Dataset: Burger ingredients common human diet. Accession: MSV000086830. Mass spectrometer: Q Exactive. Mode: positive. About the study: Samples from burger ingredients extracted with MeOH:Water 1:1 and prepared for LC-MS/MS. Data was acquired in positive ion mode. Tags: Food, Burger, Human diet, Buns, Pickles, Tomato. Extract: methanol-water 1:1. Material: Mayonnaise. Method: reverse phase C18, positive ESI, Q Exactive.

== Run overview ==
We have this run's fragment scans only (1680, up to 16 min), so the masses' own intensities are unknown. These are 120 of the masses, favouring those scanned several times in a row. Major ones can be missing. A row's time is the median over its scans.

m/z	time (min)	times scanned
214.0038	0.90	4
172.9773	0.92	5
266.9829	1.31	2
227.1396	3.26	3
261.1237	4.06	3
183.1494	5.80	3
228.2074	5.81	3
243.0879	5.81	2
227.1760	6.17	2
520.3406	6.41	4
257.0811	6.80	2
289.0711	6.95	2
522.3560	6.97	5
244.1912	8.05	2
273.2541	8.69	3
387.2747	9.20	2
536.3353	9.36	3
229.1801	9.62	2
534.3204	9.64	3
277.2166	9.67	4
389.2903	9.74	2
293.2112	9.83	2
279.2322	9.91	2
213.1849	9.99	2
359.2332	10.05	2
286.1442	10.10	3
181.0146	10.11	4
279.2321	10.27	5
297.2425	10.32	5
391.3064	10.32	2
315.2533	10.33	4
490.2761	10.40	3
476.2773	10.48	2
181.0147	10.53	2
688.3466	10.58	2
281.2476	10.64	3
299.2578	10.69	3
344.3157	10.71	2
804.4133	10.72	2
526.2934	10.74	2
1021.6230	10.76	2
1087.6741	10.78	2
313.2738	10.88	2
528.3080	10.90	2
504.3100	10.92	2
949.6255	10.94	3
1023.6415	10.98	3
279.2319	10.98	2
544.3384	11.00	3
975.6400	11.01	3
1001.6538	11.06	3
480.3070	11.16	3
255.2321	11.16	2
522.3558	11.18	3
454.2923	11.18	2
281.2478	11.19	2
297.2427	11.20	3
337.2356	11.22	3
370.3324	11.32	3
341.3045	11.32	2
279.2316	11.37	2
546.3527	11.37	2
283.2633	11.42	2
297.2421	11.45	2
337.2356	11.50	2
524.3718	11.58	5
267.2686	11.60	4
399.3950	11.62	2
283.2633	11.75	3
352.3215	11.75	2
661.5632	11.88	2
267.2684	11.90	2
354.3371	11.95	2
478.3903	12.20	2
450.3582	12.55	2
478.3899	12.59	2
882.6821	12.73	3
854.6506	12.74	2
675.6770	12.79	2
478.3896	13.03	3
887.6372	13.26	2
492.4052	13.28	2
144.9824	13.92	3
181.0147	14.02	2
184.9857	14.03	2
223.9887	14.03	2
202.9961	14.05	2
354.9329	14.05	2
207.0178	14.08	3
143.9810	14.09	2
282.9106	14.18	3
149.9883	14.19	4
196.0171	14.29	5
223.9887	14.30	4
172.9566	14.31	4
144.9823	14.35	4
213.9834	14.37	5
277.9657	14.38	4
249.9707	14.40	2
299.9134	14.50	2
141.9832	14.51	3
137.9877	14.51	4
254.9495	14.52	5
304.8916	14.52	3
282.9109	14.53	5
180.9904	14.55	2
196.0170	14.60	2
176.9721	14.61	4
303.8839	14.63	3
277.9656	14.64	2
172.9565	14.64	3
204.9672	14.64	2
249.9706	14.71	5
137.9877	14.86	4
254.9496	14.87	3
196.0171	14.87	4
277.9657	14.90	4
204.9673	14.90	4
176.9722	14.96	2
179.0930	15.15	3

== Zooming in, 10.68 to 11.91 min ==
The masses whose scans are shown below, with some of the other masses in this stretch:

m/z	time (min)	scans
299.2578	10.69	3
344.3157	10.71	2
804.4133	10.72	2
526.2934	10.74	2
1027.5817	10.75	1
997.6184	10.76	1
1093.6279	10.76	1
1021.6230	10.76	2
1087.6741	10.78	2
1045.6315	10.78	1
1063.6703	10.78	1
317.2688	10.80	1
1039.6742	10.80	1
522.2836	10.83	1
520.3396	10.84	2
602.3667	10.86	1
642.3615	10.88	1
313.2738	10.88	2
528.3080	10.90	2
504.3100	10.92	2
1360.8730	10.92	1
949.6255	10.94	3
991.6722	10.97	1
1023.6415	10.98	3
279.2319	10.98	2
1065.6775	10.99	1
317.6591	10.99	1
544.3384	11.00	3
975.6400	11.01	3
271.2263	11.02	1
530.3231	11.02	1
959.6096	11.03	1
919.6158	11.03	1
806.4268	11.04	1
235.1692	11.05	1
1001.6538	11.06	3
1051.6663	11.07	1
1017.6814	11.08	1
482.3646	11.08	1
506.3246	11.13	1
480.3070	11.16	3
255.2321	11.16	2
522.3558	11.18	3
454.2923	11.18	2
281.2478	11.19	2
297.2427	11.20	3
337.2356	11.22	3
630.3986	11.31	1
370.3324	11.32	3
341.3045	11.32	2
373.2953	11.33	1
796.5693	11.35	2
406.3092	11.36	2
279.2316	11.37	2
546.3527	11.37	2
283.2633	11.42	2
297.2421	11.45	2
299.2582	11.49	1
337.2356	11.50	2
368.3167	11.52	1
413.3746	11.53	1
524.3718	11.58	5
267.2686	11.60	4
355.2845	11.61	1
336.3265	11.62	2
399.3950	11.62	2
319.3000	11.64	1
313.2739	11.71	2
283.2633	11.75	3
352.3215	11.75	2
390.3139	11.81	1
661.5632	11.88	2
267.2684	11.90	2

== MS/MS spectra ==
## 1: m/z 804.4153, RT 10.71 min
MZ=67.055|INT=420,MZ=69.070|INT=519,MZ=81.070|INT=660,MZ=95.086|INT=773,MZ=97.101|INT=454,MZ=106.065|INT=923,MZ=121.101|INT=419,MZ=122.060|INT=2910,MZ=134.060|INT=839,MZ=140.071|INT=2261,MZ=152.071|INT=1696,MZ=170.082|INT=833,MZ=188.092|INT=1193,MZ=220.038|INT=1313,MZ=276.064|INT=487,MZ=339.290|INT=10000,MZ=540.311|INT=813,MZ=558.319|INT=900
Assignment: By mass alone: 170.082 C8H12NO3+, 152.071 C8H10NO2+, 140.071 C7H10NO2+, 122.060 C7H8NO+, 106.065 C7H8N+, 95.086 C7H11+, 81.070 C6H9+, 69.070 C5H9+.

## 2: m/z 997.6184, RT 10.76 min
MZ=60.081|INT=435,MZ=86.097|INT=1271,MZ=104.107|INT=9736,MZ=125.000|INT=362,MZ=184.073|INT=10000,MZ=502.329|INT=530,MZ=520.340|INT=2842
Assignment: By mass alone: 104.107 C5H14NO+, 86.097 C5H12N+. Often a marker: 104.107 (choline); isomers are possible.

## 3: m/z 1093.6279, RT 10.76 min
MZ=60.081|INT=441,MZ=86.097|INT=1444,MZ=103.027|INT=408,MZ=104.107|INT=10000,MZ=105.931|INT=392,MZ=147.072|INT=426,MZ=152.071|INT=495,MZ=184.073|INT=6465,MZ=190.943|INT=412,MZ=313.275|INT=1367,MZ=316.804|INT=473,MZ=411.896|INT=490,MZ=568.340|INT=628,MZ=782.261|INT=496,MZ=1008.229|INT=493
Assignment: By mass alone: 104.107 C5H14NO+, 86.097 C5H12N+. Often a marker: 104.107 (choline); isomers are possible.

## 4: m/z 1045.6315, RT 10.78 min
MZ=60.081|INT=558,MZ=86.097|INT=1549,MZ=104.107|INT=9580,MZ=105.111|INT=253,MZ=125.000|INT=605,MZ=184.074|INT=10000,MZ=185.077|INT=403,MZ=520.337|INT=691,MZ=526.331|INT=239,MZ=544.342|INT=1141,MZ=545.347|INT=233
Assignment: By mass alone: 104.107 C5H14NO+, 86.097 C5H12N+, 60.081 C3H10N+. Often a marker: 104.107 (choline); isomers are possible.

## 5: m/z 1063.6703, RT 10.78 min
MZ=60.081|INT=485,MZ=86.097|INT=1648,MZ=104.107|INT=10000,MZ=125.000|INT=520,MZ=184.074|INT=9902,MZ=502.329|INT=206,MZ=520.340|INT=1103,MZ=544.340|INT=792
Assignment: By mass alone: 104.107 C5H14NO+, 86.097 C5H12N+. Often a marker: 104.107 (choline); isomers are possible.

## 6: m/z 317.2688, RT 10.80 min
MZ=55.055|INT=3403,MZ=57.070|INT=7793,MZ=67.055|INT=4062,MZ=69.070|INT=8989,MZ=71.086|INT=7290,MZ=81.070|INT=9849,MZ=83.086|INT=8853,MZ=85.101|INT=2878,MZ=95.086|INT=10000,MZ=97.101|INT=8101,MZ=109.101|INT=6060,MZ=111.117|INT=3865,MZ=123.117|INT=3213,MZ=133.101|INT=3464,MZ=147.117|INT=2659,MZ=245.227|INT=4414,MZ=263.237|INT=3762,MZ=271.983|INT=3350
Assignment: Neutral losses: 3 H2O to 263.237. By mass alone: 111.117 C8H15+, 109.101 C8H13+, 97.101 C7H13+, 95.086 C7H11+, 85.101 C6H13+, 83.086 C6H11+, 81.070 C6H9+, 71.086 C5H11+, 69.070 C5H9+, 67.055 C5H7+, 57.070 C4H9+, 55.055 C4H7+.

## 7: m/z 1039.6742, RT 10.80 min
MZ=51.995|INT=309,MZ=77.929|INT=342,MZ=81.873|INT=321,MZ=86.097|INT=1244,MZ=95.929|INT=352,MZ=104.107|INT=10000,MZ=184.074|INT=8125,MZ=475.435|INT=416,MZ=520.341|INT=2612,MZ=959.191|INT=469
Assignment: Ion formula probably C52H101N2O14P2+. (p = 0.80).
Peak formulas, by exact mass:
86.097: C5H12N+
104.107: C5H14NO+
184.074: C5H15NO4P+
475.435: C28H59O5+

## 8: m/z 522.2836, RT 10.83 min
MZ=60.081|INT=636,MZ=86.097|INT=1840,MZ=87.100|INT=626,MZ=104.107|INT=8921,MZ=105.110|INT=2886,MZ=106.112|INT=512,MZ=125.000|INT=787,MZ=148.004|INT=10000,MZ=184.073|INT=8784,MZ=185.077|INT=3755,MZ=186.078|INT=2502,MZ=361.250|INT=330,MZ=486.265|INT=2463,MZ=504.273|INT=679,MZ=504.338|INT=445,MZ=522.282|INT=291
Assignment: By mass alone: 104.107 C5H14NO+, 86.097 C5H12N+, 60.081 C3H10N+. Often a marker: 104.107 (choline); isomers are possible.

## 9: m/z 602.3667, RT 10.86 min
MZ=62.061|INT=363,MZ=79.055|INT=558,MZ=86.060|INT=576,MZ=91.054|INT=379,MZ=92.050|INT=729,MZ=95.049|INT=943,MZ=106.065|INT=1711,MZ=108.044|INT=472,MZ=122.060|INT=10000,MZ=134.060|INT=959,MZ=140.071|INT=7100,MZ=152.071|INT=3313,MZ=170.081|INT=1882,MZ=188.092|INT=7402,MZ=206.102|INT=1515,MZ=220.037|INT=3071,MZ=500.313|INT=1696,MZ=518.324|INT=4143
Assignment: By mass alone: 170.081 C8H12NO3+, 152.071 C8H10NO2+, 140.071 C7H10NO2+, 122.060 C7H8NO+, 106.065 C7H8N+, 95.049 C6H7O+, 92.050 C6H6N+, 86.060 C4H8NO+, 79.055 C6H7+. Tentative formulas, best first: C27H57NO11P+ 0.17; C32H53NNaO8+ 0.10.

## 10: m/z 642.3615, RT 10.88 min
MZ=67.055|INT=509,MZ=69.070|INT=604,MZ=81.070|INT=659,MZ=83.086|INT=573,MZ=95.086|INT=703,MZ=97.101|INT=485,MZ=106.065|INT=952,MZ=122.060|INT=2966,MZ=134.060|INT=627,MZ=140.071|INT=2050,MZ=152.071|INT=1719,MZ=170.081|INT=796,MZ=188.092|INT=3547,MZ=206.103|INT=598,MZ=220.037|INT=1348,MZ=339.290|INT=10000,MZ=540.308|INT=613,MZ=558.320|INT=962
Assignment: Ion formula probably C29H57NO12P+. Another ion of the same compound would help confirm this. (p = 0.53).
Peak formulas, by exact mass:
67.055: C5H7+
69.070: C5H9+
81.070: C6H9+
83.086: C6H11+
95.086: C7H11+
97.101: C7H13+
106.065: C7H8N+
122.060: C7H8NO+
134.060: C8H8NO+
140.071: C7H10NO2+
152.071: C8H10NO2+
170.081: C8H12NO3+
188.092: C8H14NO4+
206.103: C8H16NO5+
220.037: C7H11NO5P+
339.290: C21H39O3+
540.308: C28H47NO7P+
558.320: C28H49NO8P+

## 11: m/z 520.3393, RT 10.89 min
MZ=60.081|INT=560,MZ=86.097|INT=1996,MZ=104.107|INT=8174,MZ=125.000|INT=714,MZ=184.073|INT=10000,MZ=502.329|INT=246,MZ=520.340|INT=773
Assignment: Fragments are those of a lysophosphatidylcholine. Mass fits LPC 18:2, C26H50NO7P, as [M+H]+. The chain is known only by its carbons and double bonds.
Peak formulas, by exact mass:
60.081: C3H10N+
86.097: C5H12N+
104.107: C5H14NO+
125.000: C2H6O4P+
184.073: C5H15NO4P+
520.340: C26H51NO7P+ (precursor)

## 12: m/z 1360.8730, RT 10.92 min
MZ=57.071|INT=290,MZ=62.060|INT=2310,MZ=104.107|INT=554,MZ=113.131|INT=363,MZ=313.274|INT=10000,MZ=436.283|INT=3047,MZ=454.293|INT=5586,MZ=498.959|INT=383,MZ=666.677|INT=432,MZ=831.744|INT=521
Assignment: By mass alone: 104.107 C5H14NO+, 62.060 C2H8NO+.

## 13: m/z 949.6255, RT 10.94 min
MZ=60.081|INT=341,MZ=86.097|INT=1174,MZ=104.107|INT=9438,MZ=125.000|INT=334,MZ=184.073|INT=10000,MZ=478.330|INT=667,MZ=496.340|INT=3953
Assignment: By mass alone: 104.107 C5H14NO+, 86.097 C5H12N+. Often a marker: 104.107 (choline); isomers are possible.

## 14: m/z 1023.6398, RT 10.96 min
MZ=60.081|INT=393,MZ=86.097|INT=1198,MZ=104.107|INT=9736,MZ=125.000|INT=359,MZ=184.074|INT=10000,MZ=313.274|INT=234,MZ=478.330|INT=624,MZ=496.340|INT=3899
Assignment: By mass alone: 104.107 C5H14NO+, 86.097 C5H12N+. Often a marker: 104.107 (choline); isomers are possible.

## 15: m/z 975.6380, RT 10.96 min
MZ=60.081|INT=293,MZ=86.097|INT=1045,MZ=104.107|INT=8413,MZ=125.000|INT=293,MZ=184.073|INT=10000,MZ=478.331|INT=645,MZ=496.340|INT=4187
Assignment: By mass alone: 104.107 C5H14NO+, 86.097 C5H12N+. Often a marker: 104.107 (choline); isomers are possible.

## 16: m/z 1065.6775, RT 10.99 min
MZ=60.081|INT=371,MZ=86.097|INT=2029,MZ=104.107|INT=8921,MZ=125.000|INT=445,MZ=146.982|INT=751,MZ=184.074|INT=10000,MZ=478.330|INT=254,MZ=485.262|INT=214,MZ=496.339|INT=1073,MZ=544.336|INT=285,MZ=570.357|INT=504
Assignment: By mass alone: 104.107 C5H14NO+, 86.097 C5H12N+. Often a marker: 104.107 (choline); isomers are possible.

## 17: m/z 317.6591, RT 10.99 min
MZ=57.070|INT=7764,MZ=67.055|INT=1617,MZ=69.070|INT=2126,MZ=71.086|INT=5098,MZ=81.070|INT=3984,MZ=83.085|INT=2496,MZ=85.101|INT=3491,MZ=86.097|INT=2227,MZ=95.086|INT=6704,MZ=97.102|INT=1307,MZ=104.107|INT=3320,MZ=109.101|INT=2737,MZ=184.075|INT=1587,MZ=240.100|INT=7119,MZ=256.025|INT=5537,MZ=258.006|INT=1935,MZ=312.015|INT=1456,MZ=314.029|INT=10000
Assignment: By mass alone: 109.101 C8H13+, 104.107 C5H14NO+, 97.102 C7H13+, 95.086 C7H11+, 86.097 C5H12N+, 85.101 C6H13+, 83.085 C6H11+, 81.070 C6H9+, 71.086 C5H11+, 69.070 C5H9+, 67.055 C5H7+, 57.070 C4H9+. Often a marker: 104.107 (choline); isomers are possible.

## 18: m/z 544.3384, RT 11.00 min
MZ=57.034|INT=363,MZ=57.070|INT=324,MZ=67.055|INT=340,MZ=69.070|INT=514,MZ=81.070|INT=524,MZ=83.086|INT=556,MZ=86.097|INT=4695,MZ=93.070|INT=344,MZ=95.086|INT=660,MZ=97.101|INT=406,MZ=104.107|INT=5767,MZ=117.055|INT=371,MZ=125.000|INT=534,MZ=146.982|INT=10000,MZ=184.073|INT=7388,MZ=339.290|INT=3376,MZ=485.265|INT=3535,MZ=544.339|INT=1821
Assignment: Likely formula C26H52NO7P ([M+Na]+, ion C26H52NNaO7P+). (p = 0.80).
Peak formulas, by exact mass:
69.070: C5H9+
81.070: C6H9+
83.086: C6H11+
86.097: C5H12N+
95.086: C7H11+
97.101: C7H13+
104.107: C5H14NO+
146.982: C2H5NaO4P+
339.290: C21H39O3+
485.265: C23H43NaO7P+ loss of C3H9N
544.339: C26H52NNaO7P+ (precursor)

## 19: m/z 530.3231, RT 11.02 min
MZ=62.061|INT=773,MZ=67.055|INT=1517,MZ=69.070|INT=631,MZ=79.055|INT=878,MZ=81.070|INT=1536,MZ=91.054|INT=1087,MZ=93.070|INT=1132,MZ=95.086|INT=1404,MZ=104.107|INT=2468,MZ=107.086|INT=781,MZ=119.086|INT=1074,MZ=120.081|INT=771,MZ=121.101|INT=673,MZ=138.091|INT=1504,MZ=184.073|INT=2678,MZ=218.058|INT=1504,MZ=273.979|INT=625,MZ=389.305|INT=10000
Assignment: Ion formula probably C27H49NO7P+. (p = 0.56).
Peak formulas, by exact mass:
62.061: C2H8NO+
67.055: C5H7+
69.070: C5H9+
79.055: C6H7+
81.070: C6H9+
91.054: C7H7+
93.070: C7H9+
95.086: C7H11+
104.107: C5H14NO+
107.086: C8H11+
119.086: C9H11+
120.081: C8H10N+
121.101: C9H13+
138.091: C8H12NO+
184.073: C5H15NO4P+
218.058: C8H13NO4P+
389.305: C25H41O3+

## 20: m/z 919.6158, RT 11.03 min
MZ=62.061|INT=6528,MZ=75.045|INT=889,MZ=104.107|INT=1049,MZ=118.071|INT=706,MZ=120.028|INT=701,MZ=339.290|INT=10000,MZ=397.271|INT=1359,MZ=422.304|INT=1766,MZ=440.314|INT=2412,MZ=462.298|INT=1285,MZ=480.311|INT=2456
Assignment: By mass alone: 104.107 C5H14NO+, 75.045 C3H7O2+, 62.061 C2H8NO+.

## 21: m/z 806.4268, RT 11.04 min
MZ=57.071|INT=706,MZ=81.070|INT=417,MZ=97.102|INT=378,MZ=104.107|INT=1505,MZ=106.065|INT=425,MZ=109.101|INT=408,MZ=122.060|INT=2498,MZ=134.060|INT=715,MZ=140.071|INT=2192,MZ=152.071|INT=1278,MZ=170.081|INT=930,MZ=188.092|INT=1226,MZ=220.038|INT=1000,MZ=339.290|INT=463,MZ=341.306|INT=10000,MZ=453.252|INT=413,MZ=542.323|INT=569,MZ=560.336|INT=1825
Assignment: By mass alone: 170.081 C8H12NO3+, 152.071 C8H10NO2+, 140.071 C7H10NO2+, 122.060 C7H8NO+, 104.107 C5H14NO+, 57.071 C4H9+. Often a marker: 104.107 (choline); isomers are possible.

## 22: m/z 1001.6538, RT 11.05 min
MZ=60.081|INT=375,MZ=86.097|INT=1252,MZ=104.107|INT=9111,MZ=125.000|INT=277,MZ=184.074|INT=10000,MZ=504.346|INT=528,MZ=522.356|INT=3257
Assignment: By mass alone: 104.107 C5H14NO+, 86.097 C5H12N+. Often a marker: 104.107 (choline); isomers are possible.

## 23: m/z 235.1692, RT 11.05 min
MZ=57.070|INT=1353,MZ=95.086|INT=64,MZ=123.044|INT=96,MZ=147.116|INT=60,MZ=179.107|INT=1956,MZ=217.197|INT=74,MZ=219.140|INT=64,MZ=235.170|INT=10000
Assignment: [M+H]+ of C15H22O2, probably 3,5-Ditert-butyl-4-hydroxybenzaldehyde, CC(C)(C)c1cc(C=O)cc(C(C)(C)C)c1O. (p = 0.88).
Peak formulas, by exact mass:
57.070: C4H9+ from *C(C)(C)C
123.044: C7H7O2+
179.107: C11H15O2+ from *c1cc(C=O)cc(C(C)(C)C)c1O
235.170: C15H23O2+ (precursor)
Possible structures for C15H22O2 [M+H]+ (probability):
3,5-Ditert-butyl-4-hydroxybenzaldehyde, CC(C)(C)c1cc(C=O)cc(C(C)(C)C)c1O (88%)
3,5-Di-tert-butylsalicylaldehyde, CC(C)(C)c1cc(C=O)c(O)c(C(C)(C)C)c1 (6%)
not listed (6%)

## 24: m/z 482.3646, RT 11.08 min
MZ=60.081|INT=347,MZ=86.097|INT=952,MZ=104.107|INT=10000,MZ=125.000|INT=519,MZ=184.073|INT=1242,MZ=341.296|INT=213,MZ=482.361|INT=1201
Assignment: By mass alone: 104.107 C5H14NO+, 86.097 C5H12N+. Often a marker: 104.107 (choline); isomers are possible.

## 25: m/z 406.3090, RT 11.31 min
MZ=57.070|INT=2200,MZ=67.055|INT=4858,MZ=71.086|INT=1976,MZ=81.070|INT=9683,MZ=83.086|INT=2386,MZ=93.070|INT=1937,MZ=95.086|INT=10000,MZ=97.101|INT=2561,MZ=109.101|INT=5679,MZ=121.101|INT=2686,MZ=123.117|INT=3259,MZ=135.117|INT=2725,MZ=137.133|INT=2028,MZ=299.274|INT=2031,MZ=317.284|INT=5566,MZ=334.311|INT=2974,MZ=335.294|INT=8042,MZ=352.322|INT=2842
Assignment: By mass alone: 137.133 C10H17+, 135.117 C10H15+, 123.117 C9H15+, 121.101 C9H13+, 109.101 C8H13+, 97.101 C7H13+, 95.086 C7H11+, 93.070 C7H9+, 83.086 C6H11+, 81.070 C6H9+, 71.086 C5H11+, 67.055 C5H7+, 57.070 C4H9+. Tentative formulas, best first: C21H45NO4P+ 0.39.

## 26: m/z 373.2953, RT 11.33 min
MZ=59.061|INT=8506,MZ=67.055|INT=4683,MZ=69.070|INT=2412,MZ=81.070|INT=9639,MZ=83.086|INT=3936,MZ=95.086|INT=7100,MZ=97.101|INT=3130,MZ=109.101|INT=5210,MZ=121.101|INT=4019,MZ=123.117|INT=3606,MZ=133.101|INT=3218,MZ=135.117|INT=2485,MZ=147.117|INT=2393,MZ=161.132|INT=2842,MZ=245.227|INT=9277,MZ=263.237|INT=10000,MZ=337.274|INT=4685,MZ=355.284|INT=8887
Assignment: A weak lead: MG 18:1;O, C21H40O5, [M+H]+. (p = 0.67).
Peak formulas, by exact mass:
67.055: C5H7+
69.070: C5H9+
81.070: C6H9+
83.086: C6H11+
95.086: C7H11+
97.101: C7H13+
109.101: C8H13+
121.101: C9H13+
123.117: C9H15+
133.101: C10H13+
135.117: C10H15+
147.117: C11H15+
161.132: C12H17+
245.227: C18H29+
263.237: C18H31O+
337.274: C21H37O3+ loss of 2 H2O
355.284: C21H39O4+ loss of H2O

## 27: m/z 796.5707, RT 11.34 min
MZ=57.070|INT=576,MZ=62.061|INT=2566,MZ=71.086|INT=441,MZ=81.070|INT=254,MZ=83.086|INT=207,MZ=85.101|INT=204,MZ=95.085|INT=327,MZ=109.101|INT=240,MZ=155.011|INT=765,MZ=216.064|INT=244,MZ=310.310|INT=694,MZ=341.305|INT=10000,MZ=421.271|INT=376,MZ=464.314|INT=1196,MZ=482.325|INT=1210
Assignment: By mass alone: 62.061 C2H8NO+, 57.070 C4H9+.

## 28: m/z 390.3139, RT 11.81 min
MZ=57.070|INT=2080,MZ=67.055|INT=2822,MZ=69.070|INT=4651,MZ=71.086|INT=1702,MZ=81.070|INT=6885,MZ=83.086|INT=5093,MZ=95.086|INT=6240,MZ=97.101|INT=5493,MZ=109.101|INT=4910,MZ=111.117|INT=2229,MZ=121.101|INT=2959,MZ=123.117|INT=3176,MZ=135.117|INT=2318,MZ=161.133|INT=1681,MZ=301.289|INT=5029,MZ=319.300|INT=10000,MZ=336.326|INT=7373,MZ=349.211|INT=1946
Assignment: By mass alone: 161.133 C12H17+, 135.117 C10H15+, 123.117 C9H15+, 121.101 C9H13+, 111.117 C8H15+, 109.101 C8H13+, 97.101 C7H13+, 95.086 C7H11+, 83.086 C6H11+, 81.070 C6H9+, 71.086 C5H11+, 69.070 C5H9+, 67.055 C5H7+, 57.070 C4H9+.

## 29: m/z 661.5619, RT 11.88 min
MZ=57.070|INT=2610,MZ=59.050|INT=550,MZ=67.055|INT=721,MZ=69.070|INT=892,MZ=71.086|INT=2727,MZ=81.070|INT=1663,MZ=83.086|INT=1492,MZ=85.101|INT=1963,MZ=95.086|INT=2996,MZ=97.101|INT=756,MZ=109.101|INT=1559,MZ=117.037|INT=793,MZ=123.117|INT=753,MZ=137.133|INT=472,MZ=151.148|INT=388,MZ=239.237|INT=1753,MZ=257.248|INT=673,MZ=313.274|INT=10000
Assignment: Ion formula probably C38H77O8+. (p = 0.78).
Peak formulas, by exact mass:
57.070: C4H9+
59.050: C3H7O+
67.055: C5H7+
69.070: C5H9+
71.086: C5H11+
81.070: C6H9+
83.086: C6H11+
85.101: C6H13+
95.086: C7H11+
97.101: C7H13+
109.101: C8H13+
123.117: C9H15+
137.133: C10H17+
239.237: C16H31O+
257.248: C16H33O2+
313.274: C19H37O3+

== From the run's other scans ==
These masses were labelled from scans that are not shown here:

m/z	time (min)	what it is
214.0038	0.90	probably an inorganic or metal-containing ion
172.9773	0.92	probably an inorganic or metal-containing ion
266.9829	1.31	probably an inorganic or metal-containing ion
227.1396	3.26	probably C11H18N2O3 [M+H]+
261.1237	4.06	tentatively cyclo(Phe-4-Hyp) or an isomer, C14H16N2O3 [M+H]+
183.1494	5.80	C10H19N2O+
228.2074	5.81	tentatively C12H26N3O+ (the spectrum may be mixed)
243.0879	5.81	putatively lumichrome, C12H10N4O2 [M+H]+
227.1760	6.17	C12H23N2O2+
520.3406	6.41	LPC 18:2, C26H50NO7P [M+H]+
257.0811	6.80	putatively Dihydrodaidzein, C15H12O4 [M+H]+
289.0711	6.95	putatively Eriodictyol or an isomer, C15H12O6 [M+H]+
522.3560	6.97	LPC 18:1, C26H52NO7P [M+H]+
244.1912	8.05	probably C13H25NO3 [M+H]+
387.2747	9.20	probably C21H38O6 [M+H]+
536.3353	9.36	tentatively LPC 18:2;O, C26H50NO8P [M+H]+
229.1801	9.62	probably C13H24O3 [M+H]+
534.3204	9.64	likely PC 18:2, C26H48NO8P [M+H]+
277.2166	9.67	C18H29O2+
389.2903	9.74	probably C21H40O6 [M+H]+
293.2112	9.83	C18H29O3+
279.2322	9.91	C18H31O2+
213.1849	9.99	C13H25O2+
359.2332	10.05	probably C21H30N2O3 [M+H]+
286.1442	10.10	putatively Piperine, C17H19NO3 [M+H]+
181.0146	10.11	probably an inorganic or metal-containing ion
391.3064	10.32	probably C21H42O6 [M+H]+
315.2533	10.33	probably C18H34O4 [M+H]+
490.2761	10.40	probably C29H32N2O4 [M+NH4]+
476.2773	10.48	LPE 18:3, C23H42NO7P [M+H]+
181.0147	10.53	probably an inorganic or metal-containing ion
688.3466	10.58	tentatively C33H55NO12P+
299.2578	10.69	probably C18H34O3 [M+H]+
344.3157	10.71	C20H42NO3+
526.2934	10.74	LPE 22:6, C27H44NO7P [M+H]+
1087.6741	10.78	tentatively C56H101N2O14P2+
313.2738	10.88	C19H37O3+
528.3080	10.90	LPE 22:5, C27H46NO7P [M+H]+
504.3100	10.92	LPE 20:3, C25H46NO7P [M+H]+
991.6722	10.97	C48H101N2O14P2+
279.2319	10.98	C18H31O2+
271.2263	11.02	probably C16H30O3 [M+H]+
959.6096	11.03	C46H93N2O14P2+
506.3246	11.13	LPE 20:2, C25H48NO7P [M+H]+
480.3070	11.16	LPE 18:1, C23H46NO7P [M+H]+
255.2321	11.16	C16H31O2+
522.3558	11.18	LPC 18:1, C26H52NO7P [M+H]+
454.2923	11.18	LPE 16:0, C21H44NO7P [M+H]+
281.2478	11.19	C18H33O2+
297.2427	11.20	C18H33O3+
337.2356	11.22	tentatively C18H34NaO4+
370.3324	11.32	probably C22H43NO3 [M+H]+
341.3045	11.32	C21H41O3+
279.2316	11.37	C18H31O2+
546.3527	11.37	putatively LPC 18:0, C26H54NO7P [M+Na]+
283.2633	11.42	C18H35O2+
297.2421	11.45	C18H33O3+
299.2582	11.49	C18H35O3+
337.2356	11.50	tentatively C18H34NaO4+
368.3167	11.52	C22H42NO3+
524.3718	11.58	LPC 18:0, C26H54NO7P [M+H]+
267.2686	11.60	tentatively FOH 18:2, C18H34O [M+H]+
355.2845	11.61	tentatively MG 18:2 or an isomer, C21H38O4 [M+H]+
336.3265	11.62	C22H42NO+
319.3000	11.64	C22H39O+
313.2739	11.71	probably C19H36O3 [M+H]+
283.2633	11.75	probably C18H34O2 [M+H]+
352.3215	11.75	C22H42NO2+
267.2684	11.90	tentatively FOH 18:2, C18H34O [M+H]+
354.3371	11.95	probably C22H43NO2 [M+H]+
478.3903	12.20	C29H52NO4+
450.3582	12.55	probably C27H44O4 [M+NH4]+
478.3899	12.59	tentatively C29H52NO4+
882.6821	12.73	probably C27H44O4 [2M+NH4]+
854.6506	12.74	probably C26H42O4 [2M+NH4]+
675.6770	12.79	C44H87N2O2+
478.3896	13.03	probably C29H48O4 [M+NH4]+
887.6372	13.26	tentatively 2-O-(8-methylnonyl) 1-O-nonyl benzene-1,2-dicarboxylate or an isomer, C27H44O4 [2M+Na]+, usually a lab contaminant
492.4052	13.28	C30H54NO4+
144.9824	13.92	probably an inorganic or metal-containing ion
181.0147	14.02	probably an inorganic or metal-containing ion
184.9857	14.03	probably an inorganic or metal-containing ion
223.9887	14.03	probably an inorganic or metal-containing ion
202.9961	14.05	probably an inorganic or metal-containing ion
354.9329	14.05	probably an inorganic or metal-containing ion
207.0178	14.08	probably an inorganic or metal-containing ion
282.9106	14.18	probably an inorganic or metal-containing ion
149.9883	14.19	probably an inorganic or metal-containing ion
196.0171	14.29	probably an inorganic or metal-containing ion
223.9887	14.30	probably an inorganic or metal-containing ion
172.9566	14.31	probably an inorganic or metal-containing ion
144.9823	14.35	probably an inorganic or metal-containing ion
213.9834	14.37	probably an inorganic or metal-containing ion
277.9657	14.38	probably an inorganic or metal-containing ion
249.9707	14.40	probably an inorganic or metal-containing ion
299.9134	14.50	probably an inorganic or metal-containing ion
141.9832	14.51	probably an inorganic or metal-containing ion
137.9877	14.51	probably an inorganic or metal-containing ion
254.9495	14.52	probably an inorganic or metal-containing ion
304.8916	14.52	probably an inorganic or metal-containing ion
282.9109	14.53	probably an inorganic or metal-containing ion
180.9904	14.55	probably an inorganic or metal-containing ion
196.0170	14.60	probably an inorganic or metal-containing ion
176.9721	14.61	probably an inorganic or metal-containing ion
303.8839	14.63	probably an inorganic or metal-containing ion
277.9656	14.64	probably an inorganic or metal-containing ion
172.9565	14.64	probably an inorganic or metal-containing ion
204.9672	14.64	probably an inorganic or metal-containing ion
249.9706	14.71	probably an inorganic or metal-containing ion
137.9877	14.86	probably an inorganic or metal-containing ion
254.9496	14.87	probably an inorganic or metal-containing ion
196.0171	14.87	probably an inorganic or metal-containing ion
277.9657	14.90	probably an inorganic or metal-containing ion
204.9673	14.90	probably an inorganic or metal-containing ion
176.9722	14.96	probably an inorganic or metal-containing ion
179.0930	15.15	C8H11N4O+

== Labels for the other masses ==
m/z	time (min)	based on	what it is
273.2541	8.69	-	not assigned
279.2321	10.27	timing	probably [M+H-2H2O]+ of the molecule that gives 315.2533 (C18H34O4)
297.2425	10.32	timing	probably [M+H-H2O]+ of the molecule that gives 315.2533 (C18H34O4)
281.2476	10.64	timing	probably [M+H-H2O]+ of the molecule that gives 299.2578 (C18H34O3)
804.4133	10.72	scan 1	not assigned
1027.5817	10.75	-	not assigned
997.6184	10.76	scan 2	not assigned
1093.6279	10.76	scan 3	not assigned
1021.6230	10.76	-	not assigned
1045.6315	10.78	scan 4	not assigned
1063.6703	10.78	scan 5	not assigned
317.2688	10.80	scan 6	not assigned
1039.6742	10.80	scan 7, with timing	probably [2M+H]+ of the molecule that gives 520.3396 (LPC 18:2)
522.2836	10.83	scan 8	not assigned
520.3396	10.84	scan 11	LPC 18:2, C26H50NO7P [M+H]+
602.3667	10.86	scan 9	not assigned
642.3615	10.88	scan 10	tentatively C29H57NO12P+
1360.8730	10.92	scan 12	not assigned
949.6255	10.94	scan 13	not assigned
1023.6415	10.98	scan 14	not assigned
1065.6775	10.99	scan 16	not assigned
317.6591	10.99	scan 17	not assigned
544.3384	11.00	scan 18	probably C26H52NO7P [M+Na]+
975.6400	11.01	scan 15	not assigned
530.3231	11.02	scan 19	tentatively C27H49NO7P+
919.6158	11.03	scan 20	not assigned
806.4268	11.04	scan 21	not assigned
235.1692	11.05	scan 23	likely 3,5-Ditert-butyl-4-hydroxybenzaldehyde, C15H22O2 [M+H]+, usually a lab contaminant
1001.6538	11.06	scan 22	not assigned
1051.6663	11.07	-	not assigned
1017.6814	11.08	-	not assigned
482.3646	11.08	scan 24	not assigned
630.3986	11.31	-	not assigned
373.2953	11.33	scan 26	tentatively MG 18:1;O, C21H40O5 [M+H]+
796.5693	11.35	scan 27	not assigned
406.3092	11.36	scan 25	not assigned
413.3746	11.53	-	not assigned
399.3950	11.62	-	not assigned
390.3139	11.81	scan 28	not assigned
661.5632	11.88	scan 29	tentatively C38H77O8+
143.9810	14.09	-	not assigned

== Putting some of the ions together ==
- At 10.33 min, 3 masses probably come from one molecule, C18H34O4: 315.2533 [M+H]+, 297.2425 [M+H-H2O]+ and 279.2321 [M+H-2H2O]+.
- At 10.69 min, 2 masses probably come from one molecule, C18H34O3: 299.2578 [M+H]+ and 281.2476 [M+H-H2O]+.
- At 10.84 min, 2 masses probably come from one molecule, LPC 18:2 (C26H50NO7P): 520.3396 [M+H]+ and 1039.6742 [2M+H]+.